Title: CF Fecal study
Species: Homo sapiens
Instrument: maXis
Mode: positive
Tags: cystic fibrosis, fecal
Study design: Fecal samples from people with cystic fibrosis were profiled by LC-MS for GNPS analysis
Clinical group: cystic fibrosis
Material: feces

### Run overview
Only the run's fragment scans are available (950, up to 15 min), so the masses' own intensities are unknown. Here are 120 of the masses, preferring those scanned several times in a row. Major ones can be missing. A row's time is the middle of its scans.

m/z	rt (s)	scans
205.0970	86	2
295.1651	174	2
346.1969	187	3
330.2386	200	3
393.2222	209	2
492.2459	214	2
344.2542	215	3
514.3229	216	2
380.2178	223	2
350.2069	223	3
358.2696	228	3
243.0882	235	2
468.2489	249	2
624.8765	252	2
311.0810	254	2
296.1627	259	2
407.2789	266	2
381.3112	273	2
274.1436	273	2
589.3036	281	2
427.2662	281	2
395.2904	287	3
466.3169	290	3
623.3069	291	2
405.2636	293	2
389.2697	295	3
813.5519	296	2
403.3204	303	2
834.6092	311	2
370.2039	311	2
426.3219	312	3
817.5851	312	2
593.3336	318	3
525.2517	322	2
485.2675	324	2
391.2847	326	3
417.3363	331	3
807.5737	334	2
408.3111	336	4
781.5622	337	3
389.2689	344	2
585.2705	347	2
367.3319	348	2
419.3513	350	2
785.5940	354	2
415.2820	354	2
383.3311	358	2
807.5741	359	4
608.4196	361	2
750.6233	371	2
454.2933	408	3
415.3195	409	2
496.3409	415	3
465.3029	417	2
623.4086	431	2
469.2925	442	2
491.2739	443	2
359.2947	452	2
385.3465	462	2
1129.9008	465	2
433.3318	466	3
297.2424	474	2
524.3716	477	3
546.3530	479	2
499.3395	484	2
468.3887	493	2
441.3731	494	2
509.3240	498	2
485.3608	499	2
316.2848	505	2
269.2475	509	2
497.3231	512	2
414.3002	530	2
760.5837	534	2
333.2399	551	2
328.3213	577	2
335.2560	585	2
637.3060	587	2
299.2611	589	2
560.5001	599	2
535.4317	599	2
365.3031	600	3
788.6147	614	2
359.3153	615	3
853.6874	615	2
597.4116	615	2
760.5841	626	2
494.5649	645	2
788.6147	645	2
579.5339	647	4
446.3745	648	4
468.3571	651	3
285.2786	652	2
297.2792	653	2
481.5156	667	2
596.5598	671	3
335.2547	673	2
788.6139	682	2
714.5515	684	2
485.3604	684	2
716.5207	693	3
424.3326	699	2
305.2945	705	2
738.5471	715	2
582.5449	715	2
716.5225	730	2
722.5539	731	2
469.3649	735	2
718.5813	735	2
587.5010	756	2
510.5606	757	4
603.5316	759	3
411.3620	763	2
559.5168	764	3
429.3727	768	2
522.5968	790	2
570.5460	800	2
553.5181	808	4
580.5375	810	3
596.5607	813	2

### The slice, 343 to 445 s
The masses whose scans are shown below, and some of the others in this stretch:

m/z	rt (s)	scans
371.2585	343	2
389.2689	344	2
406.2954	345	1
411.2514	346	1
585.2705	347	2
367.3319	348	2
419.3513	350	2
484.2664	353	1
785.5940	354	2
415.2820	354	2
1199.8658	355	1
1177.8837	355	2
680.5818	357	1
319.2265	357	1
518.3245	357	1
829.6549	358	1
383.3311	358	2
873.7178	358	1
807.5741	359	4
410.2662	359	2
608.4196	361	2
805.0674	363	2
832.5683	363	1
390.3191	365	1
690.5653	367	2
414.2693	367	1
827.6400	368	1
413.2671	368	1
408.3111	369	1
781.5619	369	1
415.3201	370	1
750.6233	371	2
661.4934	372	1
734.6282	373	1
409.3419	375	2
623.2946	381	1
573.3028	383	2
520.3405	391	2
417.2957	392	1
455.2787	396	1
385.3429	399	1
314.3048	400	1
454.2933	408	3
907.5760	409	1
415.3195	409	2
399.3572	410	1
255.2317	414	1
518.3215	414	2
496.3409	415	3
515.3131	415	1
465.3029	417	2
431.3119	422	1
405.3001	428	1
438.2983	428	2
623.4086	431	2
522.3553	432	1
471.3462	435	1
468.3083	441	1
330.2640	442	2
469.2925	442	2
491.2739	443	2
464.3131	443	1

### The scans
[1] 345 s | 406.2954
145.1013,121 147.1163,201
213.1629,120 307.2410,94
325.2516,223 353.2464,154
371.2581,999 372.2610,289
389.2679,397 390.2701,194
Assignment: C24H40NO4+; most likely C24H36O4 as [M+NH4]+. No structure assigned. Confidence 0.95.
Structure candidates for C24H36O4 [M+NH4]+, most likely first:
- 3,12-Diketocholanic acid, CC(CCC(=O)O)C1CCC2C3CCC4CC(=O)CCC4(C)C3CC(=O)C12C: 40%
- 3,7-Diketocholanic acid, CC(CCC(=O)O)C1CCC2C3C(=O)CC4CC(=O)CCC4(C)C3CCC12C: 3%
- something else: 57%

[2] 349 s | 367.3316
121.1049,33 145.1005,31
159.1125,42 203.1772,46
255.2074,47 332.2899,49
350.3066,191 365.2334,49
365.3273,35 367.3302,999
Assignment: Ion formula C22H43N2O2+; adduct and structure open. Confidence 0.97.

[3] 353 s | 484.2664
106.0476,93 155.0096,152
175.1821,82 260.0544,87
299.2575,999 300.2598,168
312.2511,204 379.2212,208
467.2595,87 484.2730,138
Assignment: Ion formula C21H43NO9P+; adduct and structure open. Confidence 1.00.

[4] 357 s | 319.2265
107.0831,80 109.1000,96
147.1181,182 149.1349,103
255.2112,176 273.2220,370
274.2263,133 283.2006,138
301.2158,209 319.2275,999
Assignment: Ion formula C20H31O3+; adduct and structure open.

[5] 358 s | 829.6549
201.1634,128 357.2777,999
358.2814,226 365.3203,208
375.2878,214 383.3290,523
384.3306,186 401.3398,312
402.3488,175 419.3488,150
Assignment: No annotation.

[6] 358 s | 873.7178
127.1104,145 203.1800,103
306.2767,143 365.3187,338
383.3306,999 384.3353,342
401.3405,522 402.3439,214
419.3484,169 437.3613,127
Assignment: Ion formula C54H97O8+; adduct and structure open. This scan alone may not settle the call. Confidence 0.92.

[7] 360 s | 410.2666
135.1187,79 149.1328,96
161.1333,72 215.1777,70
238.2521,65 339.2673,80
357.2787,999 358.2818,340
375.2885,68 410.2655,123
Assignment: Ion formula probably C19H41NO6P+. This scan alone may not settle the call. Some main peaks are unassigned, so the spectrum may be mixed.

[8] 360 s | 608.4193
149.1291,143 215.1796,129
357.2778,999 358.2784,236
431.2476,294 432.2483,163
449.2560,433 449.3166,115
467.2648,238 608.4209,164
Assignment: Not annotated.

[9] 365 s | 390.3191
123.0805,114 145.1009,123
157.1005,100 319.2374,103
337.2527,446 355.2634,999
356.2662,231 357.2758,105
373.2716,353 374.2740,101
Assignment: Ion formula probably C21H44NO5+. This scan alone may not settle the call. Some main peaks are unassigned, so the spectrum may be mixed.

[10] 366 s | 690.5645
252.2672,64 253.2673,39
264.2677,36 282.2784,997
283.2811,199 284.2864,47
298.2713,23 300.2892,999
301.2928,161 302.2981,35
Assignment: Ranked ion formulas (unconfirmed): C42H76NO6+ 0.19.

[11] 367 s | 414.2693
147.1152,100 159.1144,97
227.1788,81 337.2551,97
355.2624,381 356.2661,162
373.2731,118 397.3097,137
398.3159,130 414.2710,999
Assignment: Tentatively 7alpha-hydroxy-3-oxo-5beta-cholan-24-oate, CC(CCC(=O)O)C1CCC2C3C(O)CC4CC(=O)CCC4(C)C3CCC12C or a related isomer (C24H38O4, [M+Na]+). Confidence 0.53. Likely class: Steroids and steroid derivatives. The selected precursor is its M+1 isotope peak.

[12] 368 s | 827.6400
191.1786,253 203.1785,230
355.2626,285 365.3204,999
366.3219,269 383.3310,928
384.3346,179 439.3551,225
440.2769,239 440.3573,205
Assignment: Ion formula probably C51H87O8+. Confidence 0.59.

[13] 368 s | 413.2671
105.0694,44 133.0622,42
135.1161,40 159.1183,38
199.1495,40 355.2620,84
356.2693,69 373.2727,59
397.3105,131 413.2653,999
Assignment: Ion formula probably C24H38NaO4+. Confidence 0.66.
Structure candidates for C24H38O4 [M+Na]+, most likely first:
- 3a,7k-chenodeoxy-cholic-acid, CC(CCC(=O)O)C1CCC2C3C(=O)CC4CC(O)CCC4(C)C3CCC12C: 38%
- 12-Ketolithocholic acid, CC(CCC(=O)O)C1CCC2C3CCC4CC(O)CCC4(C)C3CC(=O)C12C: 4%
- something else: 58%

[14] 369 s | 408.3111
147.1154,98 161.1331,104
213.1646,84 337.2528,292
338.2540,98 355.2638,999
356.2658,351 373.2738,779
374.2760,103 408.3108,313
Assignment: Tentatively 7alpha-hydroxy-3-oxo-5beta-cholan-24-oate, CC(CCC(=O)O)C1CCC2C3C(O)CC4CC(=O)CCC4(C)C3CCC12C or a related isomer (C24H38O4, [M+NH4]+). Confidence 0.66. Likely class: Steroids and steroid derivatives.
Structure candidates for C24H38O4 [M+NH4]+, most likely first:
- 7alpha-hydroxy-3-oxo-5beta-cholan-24-oate, CC(CCC(=O)O)C1CCC2C3C(O)CC4CC(=O)CCC4(C)C3CCC12C: 40%
- 12alpha-hydroxy-3-oxo-5beta-cholan-24-oate, CC(CCC(=O)O)C1CCC2C3CCC4CC(=O)CCC4(C)C3CC(O)C12C: 24%
- 3beta-Hydroxy-11-oxo-5beta-cholan-24-oic Acid, CC(CCC(=O)O)C1CCC2C3CCC4CC(O)CCC4(C)C3C(=O)CC12C: 6%
- CC(CCC(=O)O)C1CCC2C3CC(=O)C4CC(O)CCC4(C)C3CCC12C: 5%
- something else: 25%

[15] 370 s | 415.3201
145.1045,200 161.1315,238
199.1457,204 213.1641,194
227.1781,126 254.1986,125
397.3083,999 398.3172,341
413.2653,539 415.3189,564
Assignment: Likely trihydroxycholestanoic acid, CC(CCCC(C)C1CCC2C3C(O)CC4CC(O)CCC4(C)C3CC(O)C12C)C(=O)O or a close isomer (C27H46O5, [M+H-2H2O]+). This scan alone may not settle the call. Confidence 0.73.
Structure candidates for C27H46O5 [M+H-2H2O]+, most likely first:
- trihydroxycholestanoic acid, CC(CCCC(C)C1CCC2C3C(O)CC4CC(O)CCC4(C)C3CC(O)C12C)C(=O)O: 20%
- CC(CCCC(C)C1CC(O)C2C3C(O)CC4CC(O)CCC4(C)C3CCC12C)C(=O)O: 3%
- CCC1C(O)C2C(CC(O)C3(C)C(C(C)CC(C)C(=O)O)CCC23)C2(C)CCC(O)CC12: 3%
- something else: 74%

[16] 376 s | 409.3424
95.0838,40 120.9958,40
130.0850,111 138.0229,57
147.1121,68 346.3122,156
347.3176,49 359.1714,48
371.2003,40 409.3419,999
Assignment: Ion formula probably C24H45N2O3+.

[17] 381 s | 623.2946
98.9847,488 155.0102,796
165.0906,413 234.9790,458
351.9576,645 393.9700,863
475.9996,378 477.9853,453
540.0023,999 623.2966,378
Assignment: Ion formula probably C32H44N2NaO9+.

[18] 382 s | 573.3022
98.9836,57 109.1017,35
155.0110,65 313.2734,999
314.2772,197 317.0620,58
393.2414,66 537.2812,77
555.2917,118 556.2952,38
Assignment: Probably LPI 16:0, C25H49O12P, as [M+H]+. Confidence 0.88.

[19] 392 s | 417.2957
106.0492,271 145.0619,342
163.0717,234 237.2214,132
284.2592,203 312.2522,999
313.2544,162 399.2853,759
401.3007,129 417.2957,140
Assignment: C21H41N2O6+; most likely C21H40N2O6 as [M+H]+. No structure assigned. Confidence 0.98. Likely class: Carboxylic acids and derivatives.
Structure candidates for C21H40N2O6 [M+H]+, most likely first:
- CCCCCCCCCCCCCC(O)CC(=O)NCC(=O)NC(CO)C(=O)O (in silico): 20%
- CC(C)CCCCCCCCCCC(O)CC(=O)NCC(=O)NC(CO)C(=O)O (in silico): 4%
- something else: 76%

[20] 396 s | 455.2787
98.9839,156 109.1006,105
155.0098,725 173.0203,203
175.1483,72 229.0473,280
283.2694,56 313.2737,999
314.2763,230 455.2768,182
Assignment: Tentatively the lipid LPG O-15:1 (C21H43O8P, [M+H]+). Confidence 0.63.

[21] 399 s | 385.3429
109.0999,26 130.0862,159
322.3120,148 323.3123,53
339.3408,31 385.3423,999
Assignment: Ion formula C22H45N2O3+; adduct and structure open.

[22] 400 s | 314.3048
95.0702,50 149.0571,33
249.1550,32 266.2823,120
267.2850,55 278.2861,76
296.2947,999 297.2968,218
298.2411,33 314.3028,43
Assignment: C19H40NO2+; most likely C19H39NO2 as [M+H]+. No structure assigned. This scan alone may not settle the call. Confidence 0.76.

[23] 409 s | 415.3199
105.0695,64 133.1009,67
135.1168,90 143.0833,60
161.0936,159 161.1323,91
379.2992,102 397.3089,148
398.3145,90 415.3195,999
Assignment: Ion formula probably C27H43O3+.

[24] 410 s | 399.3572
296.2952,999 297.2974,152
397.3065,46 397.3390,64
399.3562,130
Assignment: Likely pendecamaine, CCCCCCCCCCCCCCCC(=O)NCCC[N+](C)(C)CC(=O)[O-] or a close isomer (C23H46N2O3, [M+H]+). Confidence 0.80. Likely class: Carboxylic acids and derivatives.

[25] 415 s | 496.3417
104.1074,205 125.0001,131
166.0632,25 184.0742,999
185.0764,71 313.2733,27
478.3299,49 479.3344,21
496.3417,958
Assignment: lysophosphatidylcholine; LPC 16:0; C24H50NO7P; [M+H]+.

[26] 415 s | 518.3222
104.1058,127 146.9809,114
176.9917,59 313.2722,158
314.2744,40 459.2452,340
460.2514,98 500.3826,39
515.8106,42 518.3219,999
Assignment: Elutes with scan 25, and the two masses fit one molecule, C24H50NO7P, as [M+H]+ there and [M+Na]+ here. The ion is then C24H50NNaO7P+.

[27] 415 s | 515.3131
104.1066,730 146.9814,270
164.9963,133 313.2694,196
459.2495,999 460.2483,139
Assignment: Mass differences fit C4H8 to 459.2495. By mass alone: 104.1066 C5H14NO+. Commonly read as 104.1066 (choline), though other structures fit.

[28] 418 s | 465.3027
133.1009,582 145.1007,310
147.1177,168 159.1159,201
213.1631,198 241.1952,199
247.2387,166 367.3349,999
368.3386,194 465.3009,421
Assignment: Ion formula probably C27H45O4S+. This scan alone may not settle the call. Confidence 0.71.
Structure candidates, most likely first:
- Vitamin D3 sulfoconjugate, C=C1CCC(OS(=O)(=O)O)CC1=CC=C1CCCC2(C)C1CCC2C(C)CCCC(C)C as [M+H]+: 6%
- CC(C)CCCC(C)C1CCC2C3CC=C4CCCC5(OS(=O)(=O)O5)C4(C)C3CCC12C as [M+H]+: 4%
- CC(C)CCCC(C)C1CCC2C3C(O)C=C4CC(OS(=O)(=O)O)CCC4(C)C3CCC12C as [M+H-H2O]+: 4%
- cholesta-5,7-dien-3beta-ol 3-sulfate, CC(C)CCCC(C)C1CCC2C3=CC=C4CC(OS(=O)(=O)O)CCC4(C)C3CCC21C as [M+H]+: 4%
- something else: 82%

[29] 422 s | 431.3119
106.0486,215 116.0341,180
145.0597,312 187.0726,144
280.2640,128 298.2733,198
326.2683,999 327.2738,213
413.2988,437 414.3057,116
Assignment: By mass alone: 116.0341 C4H6NO3+.

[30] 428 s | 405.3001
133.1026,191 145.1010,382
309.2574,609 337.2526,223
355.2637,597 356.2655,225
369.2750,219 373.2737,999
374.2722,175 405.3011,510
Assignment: Formula C25H40O4, ion [M+H]+. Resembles methyl (3alpha)-3-hydroxy-12-oxocholan-24-oate (COC(=O)CCC(C)C1CCC2C3CCC4CC(O)CCC4(C)C3CC(=O)C12C) but not peak for peak; possibly an isomer.

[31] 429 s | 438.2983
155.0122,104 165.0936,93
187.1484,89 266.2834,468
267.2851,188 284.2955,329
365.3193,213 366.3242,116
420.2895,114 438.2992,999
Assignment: Tentatively the lipid LPE O-16:1 (C21H44NO6P, [M+H]+).

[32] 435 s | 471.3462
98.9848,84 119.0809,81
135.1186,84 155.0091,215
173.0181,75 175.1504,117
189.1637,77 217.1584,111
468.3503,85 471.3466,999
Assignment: Ion formula probably C30H47O4+.

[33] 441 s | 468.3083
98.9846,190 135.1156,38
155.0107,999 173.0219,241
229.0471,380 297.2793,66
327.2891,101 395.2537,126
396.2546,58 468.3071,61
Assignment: Ion formula C22H47NO7P+; adduct and structure open. Confidence 0.94. Likely class: Glycerophospholipids.

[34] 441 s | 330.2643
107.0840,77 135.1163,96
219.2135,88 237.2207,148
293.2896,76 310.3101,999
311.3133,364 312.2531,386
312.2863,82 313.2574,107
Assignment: Ion formula C18H36NO4+; adduct and structure open. This scan alone may not settle the call. Some main peaks are unassigned, so the spectrum may be mixed.

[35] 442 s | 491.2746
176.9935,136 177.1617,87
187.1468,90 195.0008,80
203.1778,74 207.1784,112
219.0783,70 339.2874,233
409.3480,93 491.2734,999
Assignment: Ion formula C22H45NaO8P+; adduct and structure open. Another ion of the same compound would help confirm this.

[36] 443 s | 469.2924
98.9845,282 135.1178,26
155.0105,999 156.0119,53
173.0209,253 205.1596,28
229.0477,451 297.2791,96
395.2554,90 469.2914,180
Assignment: Lipid LPG O-16:1 (C22H45O8P, [M+H]+); chains and positions are not fixed. Confidence 0.93.

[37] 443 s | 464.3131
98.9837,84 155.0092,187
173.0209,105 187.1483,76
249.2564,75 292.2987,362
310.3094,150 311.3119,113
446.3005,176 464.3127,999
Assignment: Tentatively the lipid LPE O-18:2 (C23H46NO6P, [M+H]+). Confidence 0.52.

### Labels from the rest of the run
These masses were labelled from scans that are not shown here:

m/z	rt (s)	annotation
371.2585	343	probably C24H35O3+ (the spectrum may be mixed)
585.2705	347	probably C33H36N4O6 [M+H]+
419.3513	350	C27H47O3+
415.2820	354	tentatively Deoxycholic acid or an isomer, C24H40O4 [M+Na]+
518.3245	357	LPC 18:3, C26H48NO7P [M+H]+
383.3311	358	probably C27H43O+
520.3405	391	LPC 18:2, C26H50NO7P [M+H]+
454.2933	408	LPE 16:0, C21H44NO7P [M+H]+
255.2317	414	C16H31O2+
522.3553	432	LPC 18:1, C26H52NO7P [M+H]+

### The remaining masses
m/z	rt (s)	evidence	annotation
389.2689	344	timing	probably [M+H]+ of the molecule that gives 406.2954 (C24H36O4)
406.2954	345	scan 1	probably C24H36O4 [M+NH4]+
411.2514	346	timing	probably [M+Na]+ of the molecule that gives 406.2954 (C24H36O4)
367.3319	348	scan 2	C22H43N2O2+
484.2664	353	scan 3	C21H43NO9P+
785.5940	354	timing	probably [2M+H]+ of the molecule that gives 415.2820 (tentatively Deoxycholic acid or an isomer)
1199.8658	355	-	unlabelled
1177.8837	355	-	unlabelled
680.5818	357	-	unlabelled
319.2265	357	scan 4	probably C20H31O3+
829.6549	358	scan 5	unlabelled
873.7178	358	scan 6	probably C54H97O8+
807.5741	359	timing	probably [2M+Na]+ of the molecule that gives 415.2820 (tentatively Deoxycholic acid or an isomer)
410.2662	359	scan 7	tentatively C19H41NO6P+ (the spectrum may be mixed)
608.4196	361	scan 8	unlabelled
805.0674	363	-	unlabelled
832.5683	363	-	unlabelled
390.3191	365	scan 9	tentatively C21H44NO5+ (the spectrum may be mixed)
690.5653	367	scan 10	unlabelled
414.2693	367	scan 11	perhaps an isotope peak of C24H38NaO4+
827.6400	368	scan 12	tentatively C51H87O8+
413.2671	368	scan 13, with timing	probably [M+Na]+ of the molecule that gives 408.3111 (tentatively 7alpha-hydroxy-3-oxo-5beta-cholan-24-oate or an isomer)
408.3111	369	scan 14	tentatively 7alpha-hydroxy-3-oxo-5beta-cholan-24-oate or an isomer, C24H38O4 [M+NH4]+
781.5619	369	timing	probably [2M+H]+ of the molecule that gives 408.3111 (tentatively 7alpha-hydroxy-3-oxo-5beta-cholan-24-oate or an isomer)
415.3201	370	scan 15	likely trihydroxycholestanoic acid or an isomer, C27H46O5 [M+H-2H2O]+
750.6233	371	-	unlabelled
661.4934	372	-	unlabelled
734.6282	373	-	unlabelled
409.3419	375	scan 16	tentatively C24H45N2O3+
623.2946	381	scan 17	tentatively C32H44N2NaO9+
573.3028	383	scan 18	likely LPI 16:0, C25H49O12P [M+H]+
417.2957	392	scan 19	probably C21H40N2O6 [M+H]+
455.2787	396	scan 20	tentatively LPG O-15:1, C21H43O8P [M+H]+
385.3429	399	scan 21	probably C22H45N2O3+
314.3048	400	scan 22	probably C19H39NO2 [M+H]+
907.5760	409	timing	probably [2M+H]+ of the molecule that gives 454.2933 (LPE 16:0)
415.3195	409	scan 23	tentatively C27H43O3+
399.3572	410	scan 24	likely pendecamaine or an isomer, C23H46N2O3 [M+H]+, usually a lab contaminant
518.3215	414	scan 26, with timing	probably [M+Na]+ of the molecule that gives 496.3409 (LPC 16:0)
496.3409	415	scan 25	LPC 16:0, C24H50NO7P [M+H]+
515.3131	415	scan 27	unlabelled
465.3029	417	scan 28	tentatively C27H45O4S+
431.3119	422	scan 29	unlabelled
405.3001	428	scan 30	tentatively methyl (3alpha)-3-hydroxy-12-oxocholan-24-oate or an isomer, C25H40O4 [M+H]+
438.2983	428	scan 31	tentatively LPE O-16:1, C21H44NO6P [M+H]+
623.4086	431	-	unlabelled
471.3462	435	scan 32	tentatively C30H47O4+
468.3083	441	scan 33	C22H47NO7P+
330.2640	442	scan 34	probably C18H36NO4+ (the spectrum may be mixed)
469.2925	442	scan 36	LPG O-16:1, C22H45O8P [M+H]+
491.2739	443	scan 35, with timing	probably [M+Na]+ of the molecule that gives 469.2925 (LPG O-16:1)
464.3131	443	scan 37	tentatively LPE O-18:2, C23H46NO6P [M+H]+

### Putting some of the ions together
- At 345 s, 3 masses probably come from one molecule, C24H36O4: 406.2954 [M+NH4]+, 389.2689 [M+H]+ and 411.2514 [M+Na]+.
- At 354 s, 3 masses probably come from one molecule, tentatively Deoxycholic acid or an isomer (C24H40O4): 415.2820 [M+Na]+, 785.5940 [2M+H]+ and 807.5741 [2M+Na]+.
- At 369 s, 3 masses probably come from one molecule, tentatively 7alpha-hydroxy-3-oxo-5beta-cholan-24-oate or an isomer (C24H38O4): 408.3111 [M+NH4]+, 413.2671 [M+Na]+ and 781.5619 [2M+H]+.
- At 408 s, 2 masses probably come from one molecule, LPE 16:0 (C21H44NO7P): 454.2933 [M+H]+ and 907.5760 [2M+H]+.
- At 415 s, 2 masses probably come from one molecule, LPC 16:0 (C24H50NO7P): 496.3409 [M+H]+ and 518.3215 [M+Na]+.
- At 442 s, 2 masses probably come from one molecule, LPG O-16:1 (C22H45O8P): 469.2925 [M+H]+ and 491.2739 [M+Na]+.